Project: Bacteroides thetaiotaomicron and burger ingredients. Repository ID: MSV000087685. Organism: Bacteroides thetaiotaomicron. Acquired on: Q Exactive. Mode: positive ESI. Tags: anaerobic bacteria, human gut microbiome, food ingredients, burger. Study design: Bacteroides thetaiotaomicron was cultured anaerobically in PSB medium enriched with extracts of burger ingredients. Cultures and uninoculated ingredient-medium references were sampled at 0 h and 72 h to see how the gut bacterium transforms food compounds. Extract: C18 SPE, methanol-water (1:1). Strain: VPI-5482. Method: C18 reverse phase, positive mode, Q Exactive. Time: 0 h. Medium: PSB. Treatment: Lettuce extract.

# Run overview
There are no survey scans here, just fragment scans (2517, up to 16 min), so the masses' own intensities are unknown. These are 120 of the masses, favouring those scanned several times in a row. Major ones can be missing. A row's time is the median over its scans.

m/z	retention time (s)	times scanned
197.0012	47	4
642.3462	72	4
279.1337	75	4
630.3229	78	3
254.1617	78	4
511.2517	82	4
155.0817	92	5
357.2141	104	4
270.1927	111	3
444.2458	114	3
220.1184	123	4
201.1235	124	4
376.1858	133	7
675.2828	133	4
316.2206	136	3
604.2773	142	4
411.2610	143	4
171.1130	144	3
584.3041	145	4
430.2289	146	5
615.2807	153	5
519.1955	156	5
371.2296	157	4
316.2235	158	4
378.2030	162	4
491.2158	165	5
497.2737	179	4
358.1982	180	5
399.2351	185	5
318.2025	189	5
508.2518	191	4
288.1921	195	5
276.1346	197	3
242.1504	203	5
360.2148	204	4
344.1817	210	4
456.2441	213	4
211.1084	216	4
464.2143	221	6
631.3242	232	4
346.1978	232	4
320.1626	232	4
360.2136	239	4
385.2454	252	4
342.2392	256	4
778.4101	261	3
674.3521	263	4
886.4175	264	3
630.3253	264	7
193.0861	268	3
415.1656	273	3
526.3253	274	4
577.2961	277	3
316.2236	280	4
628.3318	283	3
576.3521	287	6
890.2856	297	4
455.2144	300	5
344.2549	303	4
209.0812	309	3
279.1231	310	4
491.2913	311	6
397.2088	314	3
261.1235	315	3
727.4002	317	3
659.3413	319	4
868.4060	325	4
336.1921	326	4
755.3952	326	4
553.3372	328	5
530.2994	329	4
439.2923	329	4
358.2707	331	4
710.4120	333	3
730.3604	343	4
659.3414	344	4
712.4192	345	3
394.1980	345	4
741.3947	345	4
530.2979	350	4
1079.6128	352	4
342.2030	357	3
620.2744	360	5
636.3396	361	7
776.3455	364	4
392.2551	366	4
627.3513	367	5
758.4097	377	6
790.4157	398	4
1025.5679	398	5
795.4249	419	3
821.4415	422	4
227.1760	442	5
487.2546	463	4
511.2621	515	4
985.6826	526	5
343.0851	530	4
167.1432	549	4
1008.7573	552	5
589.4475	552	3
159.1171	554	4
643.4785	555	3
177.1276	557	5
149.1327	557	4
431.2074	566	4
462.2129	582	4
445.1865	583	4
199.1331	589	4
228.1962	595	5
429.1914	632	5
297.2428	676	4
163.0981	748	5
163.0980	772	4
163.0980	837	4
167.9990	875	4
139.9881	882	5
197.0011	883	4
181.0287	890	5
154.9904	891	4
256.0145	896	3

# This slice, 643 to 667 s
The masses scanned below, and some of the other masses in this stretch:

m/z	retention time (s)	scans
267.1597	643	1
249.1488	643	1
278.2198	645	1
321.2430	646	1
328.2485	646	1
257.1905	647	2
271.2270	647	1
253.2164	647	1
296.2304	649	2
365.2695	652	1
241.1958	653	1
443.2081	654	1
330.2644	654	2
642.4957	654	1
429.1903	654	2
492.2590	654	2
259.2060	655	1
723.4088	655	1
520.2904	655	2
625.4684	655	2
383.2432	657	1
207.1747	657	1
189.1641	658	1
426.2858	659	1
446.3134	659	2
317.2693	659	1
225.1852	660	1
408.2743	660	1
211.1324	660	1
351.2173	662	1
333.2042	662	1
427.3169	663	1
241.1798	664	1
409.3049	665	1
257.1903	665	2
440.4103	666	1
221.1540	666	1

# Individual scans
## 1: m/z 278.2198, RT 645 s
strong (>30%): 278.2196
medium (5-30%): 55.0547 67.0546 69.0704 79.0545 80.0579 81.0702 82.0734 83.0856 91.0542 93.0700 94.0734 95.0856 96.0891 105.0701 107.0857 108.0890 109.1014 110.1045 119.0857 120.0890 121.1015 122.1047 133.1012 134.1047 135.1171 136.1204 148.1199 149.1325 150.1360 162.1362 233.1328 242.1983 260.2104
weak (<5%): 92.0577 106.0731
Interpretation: Composition C18H29O2+; not identified further. What was isolated is the M+1 isotope of that ion.

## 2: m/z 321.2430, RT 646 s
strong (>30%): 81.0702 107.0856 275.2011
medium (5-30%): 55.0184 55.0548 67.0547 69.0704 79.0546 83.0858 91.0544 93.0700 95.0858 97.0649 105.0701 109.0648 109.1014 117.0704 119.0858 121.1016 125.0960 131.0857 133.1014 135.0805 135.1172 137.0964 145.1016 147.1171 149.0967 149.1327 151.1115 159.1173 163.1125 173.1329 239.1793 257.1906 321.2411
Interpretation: A weak lead: FA 18:4;O ethyl ester, C20H32O3, [M+H]+.
Annotated peaks: 55.0184: C3H3O+; 55.0548: C4H7+; 67.0547: C5H7+; 69.0704: C5H9+; 79.0546: C6H7+; 81.0702: C6H9+; 83.0858: C6H11+; 91.0544: C7H7+; 93.0700: C7H9+; 95.0858: C7H11+; 97.0649: C6H9O+; 105.0701: C8H9+; 107.0856: C8H11+; 109.0648: C7H9O+; 109.1014: C8H13+; 117.0704: C9H9+; 119.0858: C9H11+; 121.1016: C9H13+; 125.0960: C8H13O+; 131.0857: C10H11+; 133.1014: C10H13+; 135.0805: C9H11O+; 135.1172: C10H15+; 137.0964: C9H13O+; 145.1016: C11H13+; 147.1171: C11H15+; 149.0967: C10H13O+; 149.1327: C11H17+; 151.1115: C10H15O+; 159.1173: C12H15+; 163.1125: C11H15O+; 173.1329: C13H17+; 239.1793: C18H23+; 257.1906: C18H25O+; 275.2011: C18H27O2+ loss of C2H6O; 321.2411: precursor

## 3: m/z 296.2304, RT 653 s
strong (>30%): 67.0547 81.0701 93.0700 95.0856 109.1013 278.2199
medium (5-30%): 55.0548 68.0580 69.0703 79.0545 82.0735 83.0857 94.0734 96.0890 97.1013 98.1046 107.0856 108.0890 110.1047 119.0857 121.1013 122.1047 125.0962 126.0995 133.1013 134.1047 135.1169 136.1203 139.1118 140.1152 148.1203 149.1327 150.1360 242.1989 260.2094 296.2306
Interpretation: Composition C18H31O3+; not identified further. What was isolated is the M+1 isotope of that ion.

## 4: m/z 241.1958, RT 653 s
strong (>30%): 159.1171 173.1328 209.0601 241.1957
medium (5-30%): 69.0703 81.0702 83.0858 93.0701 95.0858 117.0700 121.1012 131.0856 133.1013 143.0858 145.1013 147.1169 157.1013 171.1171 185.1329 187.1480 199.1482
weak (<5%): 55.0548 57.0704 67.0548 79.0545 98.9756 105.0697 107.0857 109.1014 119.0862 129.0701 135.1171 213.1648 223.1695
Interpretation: Composition C18H25+; not identified further.
Annotated peaks: 55.0548: C4H7+; 57.0704: C4H9+; 67.0548: C5H7+; 69.0703: C5H9+; 79.0545: C6H7+; 81.0702: C6H9+; 83.0858: C6H11+; 93.0701: C7H9+; 95.0858: C7H11+; 105.0697: C8H9+; 107.0857: C8H11+; 109.1014: C8H13+; 117.0700: C9H9+; 119.0862: C9H11+; 121.1012: C9H13+; 129.0701: C10H9+; 131.0856: C10H11+; 133.1013: C10H13+; 135.1171: C10H15+; 143.0858: C11H11+ loss of C7H14; 145.1013: C11H13+ loss of C7H12; 147.1169: C11H15+ loss of C7H10; 157.1013: C12H13+ loss of C6H12; 159.1171: C12H15+ loss of C6H10; 171.1171: C13H15+ loss of C5H10; 173.1328: C13H17+ loss of C5H8; 185.1329: C14H17+ loss of C4H8; 187.1480: C14H19+ loss of C4H6; 199.1482: C15H19+ loss of C3H6; 213.1648: C16H21+ loss of C2H4; 241.1957: precursor

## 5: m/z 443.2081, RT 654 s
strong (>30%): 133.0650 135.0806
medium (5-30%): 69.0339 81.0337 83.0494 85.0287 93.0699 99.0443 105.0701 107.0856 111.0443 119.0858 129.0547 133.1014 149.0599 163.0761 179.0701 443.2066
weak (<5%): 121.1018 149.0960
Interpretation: Tentative composition C25H31O7+.
Annotated peaks: 69.0339: C4H5O+; 81.0337: C5H5O+; 83.0494: C5H7O+; 85.0287: C4H5O2+; 93.0699: C7H9+; 99.0443: C5H7O2+; 105.0701: C8H9+; 107.0856: C8H11+; 111.0443: C6H7O2+; 119.0858: C9H11+; 121.1018: C9H13+; 129.0547: C6H9O3+; 133.0650: C9H9O+; 133.1014: C10H13+; 135.0806: C9H11O+; 149.0599: C9H9O2+; 149.0960: C10H13O+; 163.0761: C10H11O2+; 179.0701: C10H11O3+; 443.2066: precursor

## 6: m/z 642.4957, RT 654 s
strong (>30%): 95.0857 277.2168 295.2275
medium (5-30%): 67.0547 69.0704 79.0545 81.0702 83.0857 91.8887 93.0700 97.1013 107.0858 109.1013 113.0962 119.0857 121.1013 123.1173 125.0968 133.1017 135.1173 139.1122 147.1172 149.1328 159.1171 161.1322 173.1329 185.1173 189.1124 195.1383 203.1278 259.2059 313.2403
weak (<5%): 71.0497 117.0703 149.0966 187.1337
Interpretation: Tentative composition C36H68NO8+. Another ion of the same compound would help confirm this.
Annotated peaks: 67.0547: C5H7+; 69.0704: C5H9+; 71.0497: C4H7O+; 79.0545: C6H7+; 81.0702: C6H9+; 83.0857: C6H11+; 93.0700: C7H9+; 95.0857: C7H11+; 97.1013: C7H13+; 107.0858: C8H11+; 109.1013: C8H13+; 113.0962: C7H13O+; 117.0703: C9H9+; 119.0857: C9H11+; 121.1013: C9H13+; 123.1173: C9H15+; 125.0968: C8H13O+; 133.1017: C10H13+; 135.1173: C10H15+; 139.1122: C9H15O+; 147.1172: C11H15+; 149.0966: C10H13O+; 149.1328: C11H17+; 159.1171: C12H15+; 161.1322: C12H17+; 173.1329: C13H17+; 185.1173: C10H17O3+; 187.1337: C10H19O3+; 189.1124: C9H17O4+; 195.1383: C12H19O2+; 203.1278: C10H19O4+; 259.2059: C18H27O+; 277.2168: C18H29O2+; 295.2275: C18H31O3+

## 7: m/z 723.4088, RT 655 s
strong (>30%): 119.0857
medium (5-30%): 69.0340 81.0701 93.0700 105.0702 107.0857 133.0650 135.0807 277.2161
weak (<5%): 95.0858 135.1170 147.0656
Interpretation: Small ions: 135.0807 C9H11O+, 119.0857 C9H11+, 107.0857 C8H11+, 105.0702 C8H9+, 93.0700 C7H9+, 81.0701 C6H9+, 69.0340 C4H5O+. Formula candidates: C35H64O13P+ 0.34; C40H60NaO10+ 0.16; C42H59O10+ 0.16. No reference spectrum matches.

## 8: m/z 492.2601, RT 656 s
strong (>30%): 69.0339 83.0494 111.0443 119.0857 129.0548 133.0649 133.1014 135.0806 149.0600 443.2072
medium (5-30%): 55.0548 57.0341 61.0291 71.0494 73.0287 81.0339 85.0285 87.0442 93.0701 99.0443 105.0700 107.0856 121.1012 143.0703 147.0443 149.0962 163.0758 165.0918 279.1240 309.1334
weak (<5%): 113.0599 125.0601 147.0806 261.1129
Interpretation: Likely formula C26H34O8 ([M+NH4]+, ion C26H38NO8+).
Annotated peaks: 55.0548: C4H7+; 57.0341: C3H5O+; 61.0291: C2H5O2+; 69.0339: C4H5O+; 71.0494: C4H7O+; 73.0287: C3H5O2+; 81.0339: C5H5O+; 83.0494: C5H7O+; 85.0285: C4H5O2+; 87.0442: C4H7O2+; 93.0701: C7H9+; 99.0443: C5H7O2+; 105.0700: C8H9+; 107.0856: C8H11+; 111.0443: C6H7O2+; 113.0599: C6H9O2+; 119.0857: C9H11+; 121.1012: C9H13+; 125.0601: C7H9O2+; 129.0548: C6H9O3+; 133.0649: C9H9O+; 133.1014: C10H13+; 135.0806: C9H11O+; 143.0703: C7H11O3+; 147.0443: C9H7O2+; 147.0806: C10H11O+; 149.0600: C9H9O2+; 149.0962: C10H13O+; 163.0758: C10H11O2+; 165.0918: C10H13O2+; 261.1129: C15H17O4+; 279.1240: C15H19O5+; 309.1334: C16H21O6+; 443.2072: C25H31O7+

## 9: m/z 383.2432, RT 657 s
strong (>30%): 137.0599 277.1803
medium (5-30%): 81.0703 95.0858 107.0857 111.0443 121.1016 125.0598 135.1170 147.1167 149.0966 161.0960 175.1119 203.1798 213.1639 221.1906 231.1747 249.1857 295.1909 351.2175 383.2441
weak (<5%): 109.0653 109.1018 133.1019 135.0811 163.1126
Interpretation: Likely formula C21H34O6 ([M+H]+, ion C21H35O6+).
Annotated peaks: 81.0703: C6H9+; 95.0858: C7H11+; 107.0857: C8H11+; 109.0653: C7H9O+; 109.1018: C8H13+; 111.0443: C6H7O2+; 121.1016: C9H13+; 125.0598: C7H9O2+; 133.1019: C10H13+; 135.0811: C9H11O+; 135.1170: C10H15+; 137.0599: C8H9O2+; 147.1167: C11H15+; 149.0966: C10H13O+; 161.0960: C11H13O+; 163.1126: C11H15O+; 175.1119: C12H15O+; 203.1798: C15H23+; 221.1906: C15H25O+; 231.1747: C16H23O+; 249.1857: C16H25O2+; 277.1803: C17H25O3+; 295.1909: C17H27O4+ loss of C4H8O2; 351.2175: C20H31O5+ loss of CH4O; 383.2441: precursor

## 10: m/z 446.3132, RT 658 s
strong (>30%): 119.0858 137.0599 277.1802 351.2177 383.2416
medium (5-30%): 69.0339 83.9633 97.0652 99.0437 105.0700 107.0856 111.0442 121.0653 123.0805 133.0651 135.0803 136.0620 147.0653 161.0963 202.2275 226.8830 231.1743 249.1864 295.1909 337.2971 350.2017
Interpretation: Small ions: 147.0653 C6H11O4+, 136.0620 C5H6N5+, 135.0803 C9H11O+, 123.0805 C8H11O+, 121.0653 C8H9O+, 119.0858 C9H11+, 111.0442 C6H7O2+, 107.0856 C8H11+, 105.0700 C8H9+, 97.0652 C6H9O+, 69.0339 C4H5O+. Formula candidates: C24H40N5O3+ 0.14. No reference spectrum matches.

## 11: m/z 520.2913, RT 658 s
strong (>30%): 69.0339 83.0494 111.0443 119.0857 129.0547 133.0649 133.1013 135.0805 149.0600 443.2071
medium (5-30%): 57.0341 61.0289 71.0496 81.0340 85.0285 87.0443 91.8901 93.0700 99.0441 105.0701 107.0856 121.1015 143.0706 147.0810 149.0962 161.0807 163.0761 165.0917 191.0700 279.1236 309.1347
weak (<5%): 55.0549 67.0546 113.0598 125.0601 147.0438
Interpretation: Likely formula C28H38O8 ([M+NH4]+, ion C28H42NO8+).
Annotated peaks: 55.0549: C4H7+; 57.0341: C3H5O+; 61.0289: C2H5O2+; 67.0546: C5H7+; 69.0339: C4H5O+; 71.0496: C4H7O+; 81.0340: C5H5O+; 83.0494: C5H7O+; 85.0285: C4H5O2+; 87.0443: C4H7O2+; 93.0700: C7H9+; 99.0441: C5H7O2+; 105.0701: C8H9+; 107.0856: C8H11+; 111.0443: C6H7O2+; 113.0598: C6H9O2+; 119.0857: C9H11+; 121.1015: C9H13+; 125.0601: C7H9O2+; 129.0547: C6H9O3+; 133.0649: C9H9O+; 133.1013: C10H13+; 135.0805: C9H11O+; 143.0706: C7H11O3+; 147.0438: C9H7O2+; 147.0810: C10H11O+; 149.0600: C9H9O2+; 149.0962: C10H13O+; 161.0807: C7H13O4+; 163.0761: C10H11O2+; 165.0917: C10H13O2+; 191.0700: C11H11O3+; 279.1236: C15H19O5+; 309.1347: C16H21O6+; 443.2071: C25H31O7+

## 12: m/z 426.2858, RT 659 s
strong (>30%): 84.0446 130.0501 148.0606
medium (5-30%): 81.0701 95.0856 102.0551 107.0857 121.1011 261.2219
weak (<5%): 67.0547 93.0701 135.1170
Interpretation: Likely formula C23H39NO6 ([M+H]+, ion C23H40NO6+).
Annotated peaks: 67.0547: C5H7+; 81.0701: C6H9+; 84.0446: C4H6NO+; 93.0701: C7H9+; 95.0856: C7H11+; 102.0551: C4H8NO2+; 107.0857: C8H11+; 121.1011: C9H13+; 130.0501: C5H8NO3+; 135.1170: C10H15+; 148.0606: C5H10NO4+; 261.2219: C18H29O+

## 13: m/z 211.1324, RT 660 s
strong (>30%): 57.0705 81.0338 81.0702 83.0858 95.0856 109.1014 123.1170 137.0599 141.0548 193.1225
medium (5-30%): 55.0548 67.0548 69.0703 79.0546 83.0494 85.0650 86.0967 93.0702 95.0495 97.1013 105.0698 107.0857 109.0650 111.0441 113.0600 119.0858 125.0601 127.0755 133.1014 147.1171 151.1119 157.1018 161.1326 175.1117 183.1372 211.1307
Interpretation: Precursor loses H2O to 193.1225, CO to 183.1372, 2 H2O to 175.1117, C2H4O2 to 151.1119. Small ions: 161.1326 C12H17+, 151.1119 C10H15O+, 147.1171 C11H15+, 141.0548 C7H9O3+, 133.1014 C10H13+, 127.0755 C7H11O2+, 125.0601 C7H9O2+, 123.1170 C9H15+, 119.0858 C9H11+, 113.0600 C6H9O2+, 111.0441 C6H7O2+, 109.1014 C8H13+, 109.0650 C7H9O+, 107.0857 C8H11+, 105.0698 C8H9+, 97.1013 C7H13+, 95.0856 C7H11+, 95.0495 C6H7O+, 93.0702 C7H9+, 86.0967 C5H12N+, 85.0650 C5H9O+, 83.0858 C6H11+, 83.0494 C5H7O+, 81.0702 C6H9+, 81.0338 C5H5O+, 79.0546 C6H7+, 69.0703 C5H9+, 67.0548 C5H7+, 57.0705 C4H9+, 55.0548 C4H7+. No formula scored well. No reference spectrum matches.

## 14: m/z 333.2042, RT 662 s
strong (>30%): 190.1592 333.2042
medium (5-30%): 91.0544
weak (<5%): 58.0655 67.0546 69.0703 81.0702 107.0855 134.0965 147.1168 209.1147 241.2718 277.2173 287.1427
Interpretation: Composition C18H30NaO4+; not identified further. This scan alone may not settle the call.

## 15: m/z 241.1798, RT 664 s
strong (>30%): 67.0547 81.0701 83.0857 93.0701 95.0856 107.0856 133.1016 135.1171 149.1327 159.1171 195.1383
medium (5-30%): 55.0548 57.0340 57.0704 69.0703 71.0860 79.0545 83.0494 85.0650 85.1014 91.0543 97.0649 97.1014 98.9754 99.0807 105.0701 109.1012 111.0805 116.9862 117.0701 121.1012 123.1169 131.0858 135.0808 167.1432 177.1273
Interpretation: A weak lead: FA 12:2;O ethyl ester, C14H24O3, [M+H]+.
Annotated peaks: 55.0548: C4H7+; 57.0340: C3H5O+; 57.0704: C4H9+; 67.0547: C5H7+; 69.0703: C5H9+; 71.0860: C5H11+; 79.0545: C6H7+; 81.0701: C6H9+; 83.0494: C5H7O+; 83.0857: C6H11+; 85.0650: C5H9O+; 85.1014: C6H13+; 91.0543: C7H7+; 93.0701: C7H9+; 95.0856: C7H11+; 97.0649: C6H9O+; 97.1014: C7H13+; 99.0807: C6H11O+; 105.0701: C8H9+; 107.0856: C8H11+; 109.1012: C8H13+; 111.0805: C7H11O+; 117.0701: C9H9+; 121.1012: C9H13+; 123.1169: C9H15+; 131.0858: C10H11+; 135.1171: C10H15+; 149.1327: C11H17+ loss of C3H8O3; 159.1171: C12H15+; 167.1432: C11H19O+ loss of C3H6O2; 177.1273: C12H17O+; 195.1383: C12H19O2+ loss of C2H6O

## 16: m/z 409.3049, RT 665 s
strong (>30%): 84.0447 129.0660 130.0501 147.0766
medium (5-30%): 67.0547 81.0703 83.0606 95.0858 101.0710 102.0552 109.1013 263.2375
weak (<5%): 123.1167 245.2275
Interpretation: A weak lead: FA 18:2 amide of glutamine, C23H40N2O4, [M+H]+.
Annotated peaks: 67.0547: C5H7+; 81.0703: C6H9+; 83.0606: C4H7N2+; 84.0447: C4H6NO+; 95.0858: C7H11+; 101.0710: C4H9N2O+; 102.0552: C4H8NO2+; 109.1013: C8H13+; 123.1167: C9H15+; 129.0660: C5H9N2O2+; 130.0501: C5H8NO3+; 147.0766: C5H11N2O3+; 245.2275: C18H29+; 263.2375: C18H31O+

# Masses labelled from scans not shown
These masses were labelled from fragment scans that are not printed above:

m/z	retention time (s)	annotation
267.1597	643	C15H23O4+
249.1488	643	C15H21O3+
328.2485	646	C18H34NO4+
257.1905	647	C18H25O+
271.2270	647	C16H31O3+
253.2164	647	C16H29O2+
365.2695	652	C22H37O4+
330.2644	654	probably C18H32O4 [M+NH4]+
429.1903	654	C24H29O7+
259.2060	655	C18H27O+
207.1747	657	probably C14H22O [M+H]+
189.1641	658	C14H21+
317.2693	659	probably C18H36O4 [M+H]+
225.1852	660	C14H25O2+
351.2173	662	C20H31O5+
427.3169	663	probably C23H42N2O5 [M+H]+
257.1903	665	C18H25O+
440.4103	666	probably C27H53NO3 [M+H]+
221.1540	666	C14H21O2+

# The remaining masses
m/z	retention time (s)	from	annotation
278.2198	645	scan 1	perhaps an isotope peak of C18H29O2+
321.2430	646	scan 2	tentatively FA 18:4;O ethyl ester, C20H32O3 [M+H]+
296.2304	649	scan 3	perhaps an isotope peak of C18H31O3+
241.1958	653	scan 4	C18H25+
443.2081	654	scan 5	tentatively C25H31O7+
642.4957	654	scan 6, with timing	probably [2M+NH4]+ of the molecule that gives 330.2644 (C18H32O4)
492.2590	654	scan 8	probably C26H34O8 [M+NH4]+
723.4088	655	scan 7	unknown
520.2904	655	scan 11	probably C28H38O8 [M+NH4]+
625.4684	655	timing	probably [2M+H]+ of the molecule that gives 330.2644 (C18H32O4)
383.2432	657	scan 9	probably C21H34O6 [M+H]+
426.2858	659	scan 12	probably C23H39NO6 [M+H]+
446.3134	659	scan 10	unknown
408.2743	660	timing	probably [M+H-H2O]+ of the molecule that gives 426.2858 (C23H39NO6)
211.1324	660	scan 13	unknown
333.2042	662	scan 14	probably C18H30NaO4+
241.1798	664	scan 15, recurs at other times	tentatively FA 12:2;O ethyl ester, C14H24O3 [M+H]+ (perhaps background, or a peak's tail)
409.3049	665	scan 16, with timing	tentatively FA 18:2 amide of glutamine, C23H40N2O4 [M+H]+, though it may just be [M+H-H2O]+ of the molecule that gives 427.3169 (C23H42N2O5)

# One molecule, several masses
- At 654 s, 3 masses probably come from one molecule, C18H32O4: 330.2644 [M+NH4]+, 625.4684 [2M+H]+ and 642.4957 [2M+NH4]+.
- At 659 s, 2 masses probably come from one molecule, C23H39NO6: 426.2858 [M+H]+ and 408.2743 [M+H-H2O]+.